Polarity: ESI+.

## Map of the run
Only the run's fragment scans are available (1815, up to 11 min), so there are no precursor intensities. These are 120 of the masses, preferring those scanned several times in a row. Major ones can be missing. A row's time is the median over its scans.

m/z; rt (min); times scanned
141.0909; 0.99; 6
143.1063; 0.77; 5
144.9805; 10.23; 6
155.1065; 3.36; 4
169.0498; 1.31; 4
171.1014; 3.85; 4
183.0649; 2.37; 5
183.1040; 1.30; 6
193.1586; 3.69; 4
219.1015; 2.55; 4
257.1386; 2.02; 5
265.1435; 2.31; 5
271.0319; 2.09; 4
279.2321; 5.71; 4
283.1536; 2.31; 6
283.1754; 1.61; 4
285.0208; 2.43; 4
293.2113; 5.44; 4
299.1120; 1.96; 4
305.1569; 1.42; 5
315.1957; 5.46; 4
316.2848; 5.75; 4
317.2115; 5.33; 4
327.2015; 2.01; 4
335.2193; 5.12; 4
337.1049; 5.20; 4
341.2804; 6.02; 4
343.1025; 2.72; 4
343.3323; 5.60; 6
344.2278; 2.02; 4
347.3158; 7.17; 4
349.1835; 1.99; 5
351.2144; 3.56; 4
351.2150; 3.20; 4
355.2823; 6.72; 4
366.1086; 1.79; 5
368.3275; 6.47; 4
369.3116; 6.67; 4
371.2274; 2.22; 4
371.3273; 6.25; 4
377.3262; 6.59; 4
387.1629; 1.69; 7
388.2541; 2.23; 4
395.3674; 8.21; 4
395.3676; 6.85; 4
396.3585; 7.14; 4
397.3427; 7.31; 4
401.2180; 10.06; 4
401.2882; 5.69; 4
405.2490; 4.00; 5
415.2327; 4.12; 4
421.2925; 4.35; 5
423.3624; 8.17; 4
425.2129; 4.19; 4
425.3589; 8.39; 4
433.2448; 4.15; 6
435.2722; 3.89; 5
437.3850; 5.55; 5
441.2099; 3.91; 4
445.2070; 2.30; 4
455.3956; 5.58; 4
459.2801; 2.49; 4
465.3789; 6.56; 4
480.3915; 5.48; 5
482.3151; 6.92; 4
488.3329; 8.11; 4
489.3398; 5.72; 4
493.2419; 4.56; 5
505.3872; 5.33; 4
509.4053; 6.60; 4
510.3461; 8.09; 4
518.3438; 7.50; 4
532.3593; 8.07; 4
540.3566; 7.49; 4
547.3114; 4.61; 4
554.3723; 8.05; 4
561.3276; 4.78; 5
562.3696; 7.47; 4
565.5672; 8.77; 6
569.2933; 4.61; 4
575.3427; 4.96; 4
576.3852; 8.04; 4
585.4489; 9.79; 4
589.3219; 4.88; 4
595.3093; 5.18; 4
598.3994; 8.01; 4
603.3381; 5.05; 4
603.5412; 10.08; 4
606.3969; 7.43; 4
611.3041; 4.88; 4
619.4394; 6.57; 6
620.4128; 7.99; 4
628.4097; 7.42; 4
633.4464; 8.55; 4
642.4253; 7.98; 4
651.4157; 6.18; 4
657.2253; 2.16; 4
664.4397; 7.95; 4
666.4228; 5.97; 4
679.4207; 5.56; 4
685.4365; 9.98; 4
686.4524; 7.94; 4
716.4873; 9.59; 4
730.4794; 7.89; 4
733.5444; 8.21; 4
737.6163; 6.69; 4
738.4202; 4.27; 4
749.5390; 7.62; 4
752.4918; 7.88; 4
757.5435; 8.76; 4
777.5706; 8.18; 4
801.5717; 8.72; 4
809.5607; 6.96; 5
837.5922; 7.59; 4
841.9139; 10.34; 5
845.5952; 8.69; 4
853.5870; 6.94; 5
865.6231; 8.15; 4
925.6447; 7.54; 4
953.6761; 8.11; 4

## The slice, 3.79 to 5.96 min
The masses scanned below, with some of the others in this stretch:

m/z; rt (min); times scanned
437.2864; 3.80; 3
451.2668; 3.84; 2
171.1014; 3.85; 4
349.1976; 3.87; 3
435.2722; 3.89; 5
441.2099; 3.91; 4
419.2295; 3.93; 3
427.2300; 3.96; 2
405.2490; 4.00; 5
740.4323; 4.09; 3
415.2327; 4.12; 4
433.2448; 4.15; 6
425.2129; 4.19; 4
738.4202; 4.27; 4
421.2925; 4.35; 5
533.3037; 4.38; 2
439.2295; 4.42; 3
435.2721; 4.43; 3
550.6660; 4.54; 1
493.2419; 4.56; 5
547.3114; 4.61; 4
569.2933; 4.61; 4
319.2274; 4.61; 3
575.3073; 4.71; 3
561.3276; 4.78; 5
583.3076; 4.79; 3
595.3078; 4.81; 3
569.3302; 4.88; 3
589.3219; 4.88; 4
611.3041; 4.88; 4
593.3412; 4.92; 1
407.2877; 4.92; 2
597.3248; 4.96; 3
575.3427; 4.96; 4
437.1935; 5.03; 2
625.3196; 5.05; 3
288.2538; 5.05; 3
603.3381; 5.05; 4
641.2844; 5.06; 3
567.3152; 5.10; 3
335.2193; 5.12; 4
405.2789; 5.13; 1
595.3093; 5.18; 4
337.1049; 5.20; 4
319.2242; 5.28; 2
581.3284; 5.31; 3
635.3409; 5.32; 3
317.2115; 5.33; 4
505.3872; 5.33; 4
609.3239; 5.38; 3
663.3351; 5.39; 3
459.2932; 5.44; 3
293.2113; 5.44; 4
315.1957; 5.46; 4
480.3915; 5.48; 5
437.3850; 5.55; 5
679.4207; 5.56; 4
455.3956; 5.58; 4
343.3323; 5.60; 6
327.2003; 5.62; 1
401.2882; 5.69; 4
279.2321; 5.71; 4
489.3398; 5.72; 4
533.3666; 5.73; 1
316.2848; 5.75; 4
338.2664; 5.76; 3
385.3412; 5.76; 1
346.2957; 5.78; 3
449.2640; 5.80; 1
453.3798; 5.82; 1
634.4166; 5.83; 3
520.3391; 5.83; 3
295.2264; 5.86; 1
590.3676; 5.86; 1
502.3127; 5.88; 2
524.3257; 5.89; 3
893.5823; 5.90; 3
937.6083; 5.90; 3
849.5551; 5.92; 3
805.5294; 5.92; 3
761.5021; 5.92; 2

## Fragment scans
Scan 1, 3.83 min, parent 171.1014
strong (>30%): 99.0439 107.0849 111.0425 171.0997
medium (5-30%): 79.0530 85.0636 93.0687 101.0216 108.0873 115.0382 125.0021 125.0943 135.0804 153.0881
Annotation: Ion C9H15O3+, likely [M+H]+ of C9H14O3; structure open. A better scan would help confirm this.
Ranked candidates for C9H14O3 [M+H]+: 4-methoxy-2-propyl-2,3-dihydropyran-6-one, CCCC1CC(OC)=CC(=O)O1 0.10 | something else 0.90
Fragment ions: m/z 79.0530 C6H7+ (loss of C3H8O3) | m/z 85.0636 C5H9O+ (loss of C4H6O2) | m/z 93.0687 C7H9+ (loss of C2H6O3) | m/z 99.0439 C5H7O2+ (loss of C4H8O) | m/z 107.0849 C8H11+ (loss of CH2O2 + H2O) | m/z 115.0382 C5H7O3+ (loss of C4H8) | m/z 135.0804 C9H11O+ (loss of 2 H2O) | m/z 171.0997 C9H15O3+ (precursor)

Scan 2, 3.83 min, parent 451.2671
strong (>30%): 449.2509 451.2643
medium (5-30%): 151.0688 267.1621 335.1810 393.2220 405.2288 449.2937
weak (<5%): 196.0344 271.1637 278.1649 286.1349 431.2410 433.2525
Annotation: Tentative composition C23H40NaO7+. A better scan would help confirm this.

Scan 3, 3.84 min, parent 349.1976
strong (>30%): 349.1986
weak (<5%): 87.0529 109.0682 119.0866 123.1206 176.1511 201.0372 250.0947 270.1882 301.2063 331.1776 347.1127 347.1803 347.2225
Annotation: Tentative composition C18H30NaO5+. A better scan would help confirm this.

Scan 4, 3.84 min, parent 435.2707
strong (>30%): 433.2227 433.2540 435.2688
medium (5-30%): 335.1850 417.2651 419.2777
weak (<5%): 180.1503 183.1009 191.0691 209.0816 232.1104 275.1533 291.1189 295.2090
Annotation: Tentative composition C23H40NaO6+. A better scan would help confirm this.

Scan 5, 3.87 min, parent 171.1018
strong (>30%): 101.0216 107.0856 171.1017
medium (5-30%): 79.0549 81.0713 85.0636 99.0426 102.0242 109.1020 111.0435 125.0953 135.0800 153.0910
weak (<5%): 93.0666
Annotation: Ion C9H15O3+, likely [M+H]+ of C9H14O3; structure open. A better scan would help confirm this.
Ranked candidates for C9H14O3 [M+H]+: 4-methoxy-2-propyl-2,3-dihydropyran-6-one, CCCC1CC(OC)=CC(=O)O1 0.10 | something else 0.90
Fragment ions: m/z 85.0636 C5H9O+ (loss of C4H6O2) | m/z 107.0856 C8H11+ (loss of CH2O2 + H2O) | m/z 111.0435 C6H7O2+ (loss of C3H8O) | m/z 125.0953 C8H13O+ (loss of CH2O2) | m/z 135.0800 C9H11O+ (loss of 2 H2O) | m/z 153.0910 C9H13O2+ (loss of H2O) | m/z 171.1017 C9H15O3+ (precursor)

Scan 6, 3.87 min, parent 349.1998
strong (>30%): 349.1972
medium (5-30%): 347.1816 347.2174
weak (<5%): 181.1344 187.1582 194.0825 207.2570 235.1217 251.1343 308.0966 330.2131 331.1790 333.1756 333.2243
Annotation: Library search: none. No confident formula.

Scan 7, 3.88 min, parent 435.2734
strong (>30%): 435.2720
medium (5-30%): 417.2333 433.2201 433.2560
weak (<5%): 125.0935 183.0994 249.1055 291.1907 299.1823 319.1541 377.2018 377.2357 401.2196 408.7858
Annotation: Tentative composition C23H40NaO6+. A better scan would help confirm this.

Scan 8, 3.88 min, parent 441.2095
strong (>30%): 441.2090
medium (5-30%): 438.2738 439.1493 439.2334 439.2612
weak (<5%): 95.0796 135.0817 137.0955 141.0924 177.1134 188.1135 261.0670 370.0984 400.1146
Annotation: The ion is C20H34NaO9+. Another ion of the same compound would help confirm this.

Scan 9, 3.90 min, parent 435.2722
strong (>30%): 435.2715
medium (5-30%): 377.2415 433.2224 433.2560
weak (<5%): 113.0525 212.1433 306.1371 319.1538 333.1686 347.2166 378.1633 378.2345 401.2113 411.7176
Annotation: Tentative composition C25H39O6+. A better scan would help confirm this.

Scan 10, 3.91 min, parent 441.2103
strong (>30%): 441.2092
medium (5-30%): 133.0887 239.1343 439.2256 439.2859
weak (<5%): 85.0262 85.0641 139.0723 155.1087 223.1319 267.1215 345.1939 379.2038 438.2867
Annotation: Tentative composition C20H34NaO9+. Another ion of the same compound would help confirm this.

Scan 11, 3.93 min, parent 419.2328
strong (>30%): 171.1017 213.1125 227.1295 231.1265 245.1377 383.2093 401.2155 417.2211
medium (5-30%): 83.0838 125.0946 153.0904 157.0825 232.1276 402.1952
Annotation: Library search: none. No confident formula. Mass differences fit 2 H2O to 383.2093. Low-mass fragments fit 171.1017 C9H15O3+.

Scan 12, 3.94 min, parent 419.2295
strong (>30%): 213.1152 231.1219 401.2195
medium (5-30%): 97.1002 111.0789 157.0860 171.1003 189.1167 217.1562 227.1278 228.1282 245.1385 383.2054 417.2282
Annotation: Tentative composition C21H31N4O5+. A better scan would help confirm this.

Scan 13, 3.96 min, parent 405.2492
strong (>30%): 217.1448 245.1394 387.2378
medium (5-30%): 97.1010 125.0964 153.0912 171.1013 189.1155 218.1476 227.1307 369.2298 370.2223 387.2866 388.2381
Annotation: Tentative composition C20H37O8+. A better scan would help confirm this.

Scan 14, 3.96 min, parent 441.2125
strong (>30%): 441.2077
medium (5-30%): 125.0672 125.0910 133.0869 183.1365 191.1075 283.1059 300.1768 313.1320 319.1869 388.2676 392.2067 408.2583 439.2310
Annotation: Tentative composition C21H30N4NaO5+. Another ion of the same compound would help confirm this.

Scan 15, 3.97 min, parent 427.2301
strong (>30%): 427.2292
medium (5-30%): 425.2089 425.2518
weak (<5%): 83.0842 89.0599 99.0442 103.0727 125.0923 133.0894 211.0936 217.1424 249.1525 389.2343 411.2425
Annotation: Tentative composition C20H36NaO8+. A better scan would help confirm this.

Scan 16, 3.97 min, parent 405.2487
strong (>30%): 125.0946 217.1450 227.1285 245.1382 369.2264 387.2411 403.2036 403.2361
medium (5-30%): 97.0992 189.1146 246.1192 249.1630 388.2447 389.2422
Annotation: Tentative composition C20H37O8+. A better scan would help confirm this.

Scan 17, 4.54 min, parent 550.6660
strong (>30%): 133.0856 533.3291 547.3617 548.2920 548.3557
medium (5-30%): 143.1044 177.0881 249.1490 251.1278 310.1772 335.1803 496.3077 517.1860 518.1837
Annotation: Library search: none. No confident formula. Low-mass fragments fit 133.0856 C6H13O3+. Often a marker: 133.0856 (polyethylene glycol unit); isomers are possible.

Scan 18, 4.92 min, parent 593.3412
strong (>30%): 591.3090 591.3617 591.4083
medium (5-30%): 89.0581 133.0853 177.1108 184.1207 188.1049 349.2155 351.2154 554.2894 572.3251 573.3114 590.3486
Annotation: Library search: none. No confident formula. Low-mass fragments fit 133.0853 C6H13O3+. Often a marker: 133.0853 (polyethylene glycol unit); isomers are possible.

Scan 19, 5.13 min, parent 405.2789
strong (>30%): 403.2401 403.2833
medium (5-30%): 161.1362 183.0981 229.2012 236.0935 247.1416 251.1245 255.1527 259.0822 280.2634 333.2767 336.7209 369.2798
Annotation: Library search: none. No confident formula.

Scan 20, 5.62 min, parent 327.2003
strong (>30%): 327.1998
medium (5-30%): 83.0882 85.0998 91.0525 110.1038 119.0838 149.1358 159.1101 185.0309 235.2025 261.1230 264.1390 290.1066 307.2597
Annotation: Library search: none. No confident formula.

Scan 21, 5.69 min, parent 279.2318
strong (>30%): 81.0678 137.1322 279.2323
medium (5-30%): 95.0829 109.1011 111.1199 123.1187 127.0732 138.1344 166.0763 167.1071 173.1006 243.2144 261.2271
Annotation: The ion is C18H31O2+.

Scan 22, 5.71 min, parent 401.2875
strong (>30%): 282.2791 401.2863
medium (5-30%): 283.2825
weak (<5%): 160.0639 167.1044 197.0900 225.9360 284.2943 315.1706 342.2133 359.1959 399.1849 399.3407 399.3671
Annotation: The ion is C20H42NaO6+. Another ion of the same compound would help confirm this.

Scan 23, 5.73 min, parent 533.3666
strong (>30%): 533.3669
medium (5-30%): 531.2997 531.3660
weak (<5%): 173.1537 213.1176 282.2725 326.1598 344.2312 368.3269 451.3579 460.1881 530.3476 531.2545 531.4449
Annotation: Tentative composition C26H54NaO9+. Another ion of the same compound would help confirm this.

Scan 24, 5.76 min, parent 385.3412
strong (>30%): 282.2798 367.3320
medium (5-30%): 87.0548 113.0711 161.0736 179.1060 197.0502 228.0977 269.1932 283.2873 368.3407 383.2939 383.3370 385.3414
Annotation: The ion is C22H45N2O3+. A better scan would help confirm this.

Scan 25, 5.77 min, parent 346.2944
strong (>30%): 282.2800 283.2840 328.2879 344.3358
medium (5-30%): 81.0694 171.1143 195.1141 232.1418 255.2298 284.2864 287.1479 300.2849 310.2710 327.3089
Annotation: The ion is C19H40NO4+. A better scan would help confirm this.

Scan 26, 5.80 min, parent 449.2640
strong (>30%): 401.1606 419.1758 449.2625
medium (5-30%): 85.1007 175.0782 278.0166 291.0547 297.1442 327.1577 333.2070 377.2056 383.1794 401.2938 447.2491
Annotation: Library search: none. No confident formula. Low-mass fragments fit 85.1007 C6H13+.

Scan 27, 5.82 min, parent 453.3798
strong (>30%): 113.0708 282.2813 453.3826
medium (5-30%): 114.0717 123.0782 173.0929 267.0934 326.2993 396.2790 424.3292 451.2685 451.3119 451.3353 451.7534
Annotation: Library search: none. No confident formula. Low-mass fragments fit 113.0708 C5H9N2O+.

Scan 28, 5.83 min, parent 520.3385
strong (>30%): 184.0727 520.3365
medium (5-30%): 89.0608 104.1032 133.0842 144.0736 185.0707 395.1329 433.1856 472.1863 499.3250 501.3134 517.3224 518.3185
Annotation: Tentative composition C26H51NO7P+.

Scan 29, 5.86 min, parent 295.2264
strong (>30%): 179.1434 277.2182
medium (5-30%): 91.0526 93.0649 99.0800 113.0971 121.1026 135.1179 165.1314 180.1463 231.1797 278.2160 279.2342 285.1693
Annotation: The ion is C18H31O3+. A better scan would help confirm this.

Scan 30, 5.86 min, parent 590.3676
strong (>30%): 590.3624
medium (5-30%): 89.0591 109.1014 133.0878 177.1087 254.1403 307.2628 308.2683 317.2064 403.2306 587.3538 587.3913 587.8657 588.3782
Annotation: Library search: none. No confident formula. Low-mass fragments fit 109.1014 C8H13+, 89.0591 C4H9O2+. Often a marker: 89.0591 (polyethylene glycol unit); isomers are possible.

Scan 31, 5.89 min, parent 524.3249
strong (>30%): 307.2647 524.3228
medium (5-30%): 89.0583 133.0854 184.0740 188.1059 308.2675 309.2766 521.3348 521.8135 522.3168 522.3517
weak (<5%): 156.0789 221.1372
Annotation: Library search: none. No confident formula. Low-mass fragments fit 133.0854 C6H13O3+. Often a marker: 133.0854 (polyethylene glycol unit); isomers are possible.

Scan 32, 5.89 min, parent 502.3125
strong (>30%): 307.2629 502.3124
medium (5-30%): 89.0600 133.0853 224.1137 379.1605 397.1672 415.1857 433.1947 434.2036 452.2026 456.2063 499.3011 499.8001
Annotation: Tentative composition C27H45NNaO6+. A better scan would help confirm this.

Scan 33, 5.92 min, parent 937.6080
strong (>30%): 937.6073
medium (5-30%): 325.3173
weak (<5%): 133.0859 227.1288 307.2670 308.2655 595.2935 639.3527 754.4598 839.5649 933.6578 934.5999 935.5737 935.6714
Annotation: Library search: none. No confident formula. Low-mass fragments fit 133.0859 C6H13O3+. Often a marker: 133.0859 (polyethylene glycol unit); isomers are possible.

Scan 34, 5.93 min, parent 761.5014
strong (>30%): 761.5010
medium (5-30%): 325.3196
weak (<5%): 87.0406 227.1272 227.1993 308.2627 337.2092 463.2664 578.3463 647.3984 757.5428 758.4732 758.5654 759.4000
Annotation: Tentative composition C38H74NaO13+. The call may need more than this one scan.

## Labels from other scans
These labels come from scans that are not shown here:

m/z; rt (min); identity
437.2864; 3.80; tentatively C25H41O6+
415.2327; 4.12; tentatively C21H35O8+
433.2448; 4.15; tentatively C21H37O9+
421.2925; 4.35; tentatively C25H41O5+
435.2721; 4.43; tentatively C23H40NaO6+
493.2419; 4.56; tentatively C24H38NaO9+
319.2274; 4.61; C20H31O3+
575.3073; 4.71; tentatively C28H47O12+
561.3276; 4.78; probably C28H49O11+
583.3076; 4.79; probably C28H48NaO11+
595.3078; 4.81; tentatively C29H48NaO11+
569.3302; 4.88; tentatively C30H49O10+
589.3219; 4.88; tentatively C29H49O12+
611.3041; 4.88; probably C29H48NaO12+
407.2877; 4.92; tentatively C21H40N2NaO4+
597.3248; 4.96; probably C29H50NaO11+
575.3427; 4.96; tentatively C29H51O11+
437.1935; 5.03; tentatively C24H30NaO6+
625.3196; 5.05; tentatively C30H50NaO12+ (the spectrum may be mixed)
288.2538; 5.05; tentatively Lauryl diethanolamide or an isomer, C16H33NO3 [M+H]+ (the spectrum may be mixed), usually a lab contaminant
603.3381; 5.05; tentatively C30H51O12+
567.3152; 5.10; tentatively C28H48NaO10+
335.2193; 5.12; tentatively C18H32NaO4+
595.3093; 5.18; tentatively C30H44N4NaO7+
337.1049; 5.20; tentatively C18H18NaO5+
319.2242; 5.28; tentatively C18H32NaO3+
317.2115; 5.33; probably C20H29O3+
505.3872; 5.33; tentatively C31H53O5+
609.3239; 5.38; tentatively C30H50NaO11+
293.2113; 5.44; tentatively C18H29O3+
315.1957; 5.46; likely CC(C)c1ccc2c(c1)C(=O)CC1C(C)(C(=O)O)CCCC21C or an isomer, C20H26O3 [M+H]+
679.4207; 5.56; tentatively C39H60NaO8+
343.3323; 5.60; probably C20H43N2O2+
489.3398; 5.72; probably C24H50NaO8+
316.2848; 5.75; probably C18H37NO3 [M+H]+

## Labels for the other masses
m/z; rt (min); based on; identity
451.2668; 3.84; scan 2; tentatively C23H40NaO7+
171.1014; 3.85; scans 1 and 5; probably C9H14O3 [M+H]+
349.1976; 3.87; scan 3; tentatively C18H30NaO5+
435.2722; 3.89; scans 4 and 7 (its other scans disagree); tentatively C23H40NaO6+
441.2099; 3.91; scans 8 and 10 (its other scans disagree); probably C20H34NaO9+
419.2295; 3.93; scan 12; tentatively C21H31N4O5+
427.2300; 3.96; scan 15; tentatively C20H36NaO8+
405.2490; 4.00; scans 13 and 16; tentatively C20H37O8+
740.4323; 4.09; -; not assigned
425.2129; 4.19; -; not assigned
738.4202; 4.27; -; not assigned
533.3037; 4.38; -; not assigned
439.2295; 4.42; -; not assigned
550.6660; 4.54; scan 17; not assigned
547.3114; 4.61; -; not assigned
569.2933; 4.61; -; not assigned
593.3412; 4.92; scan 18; not assigned
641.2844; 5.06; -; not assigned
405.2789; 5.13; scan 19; not assigned
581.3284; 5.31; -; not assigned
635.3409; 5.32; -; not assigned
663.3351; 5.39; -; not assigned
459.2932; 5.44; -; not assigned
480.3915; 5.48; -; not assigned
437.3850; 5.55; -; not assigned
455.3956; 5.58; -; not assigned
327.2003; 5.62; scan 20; not assigned
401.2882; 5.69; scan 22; probably C20H42NaO6+
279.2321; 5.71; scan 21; probably C18H31O2+
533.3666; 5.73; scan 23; tentatively C26H54NaO9+
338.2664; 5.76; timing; probably [M+Na]+ of the molecule that gives 316.2848 (C18H37NO3)
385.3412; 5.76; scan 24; probably C22H45N2O3+
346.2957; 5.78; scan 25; probably C19H40NO4+
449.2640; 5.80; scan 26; not assigned
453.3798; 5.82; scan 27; not assigned
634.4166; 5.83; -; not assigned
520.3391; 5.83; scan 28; tentatively C26H51NO7P+
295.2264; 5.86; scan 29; probably C18H31O3+
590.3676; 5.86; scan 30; not assigned
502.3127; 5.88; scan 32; tentatively C27H45NNaO6+
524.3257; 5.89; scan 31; not assigned
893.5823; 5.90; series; likely a PEG-type polymer or detergent, one of a series 44.026 Da apart in neutral mass
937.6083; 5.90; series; likely a PEG-type polymer or detergent, one of a series 44.026 Da apart in neutral mass
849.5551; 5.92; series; likely a PEG-type polymer or detergent, one of a series 44.026 Da apart in neutral mass
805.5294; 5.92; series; likely a PEG-type polymer or detergent, one of a series 44.026 Da apart in neutral mass
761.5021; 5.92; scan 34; tentatively C38H74NaO13+, in a PEG-type series, so probably a contaminant

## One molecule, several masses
- At 5.75 min, 2 masses probably come from one molecule, C18H37NO3: 316.2848 [M+H]+ and 338.2664 [M+Na]+.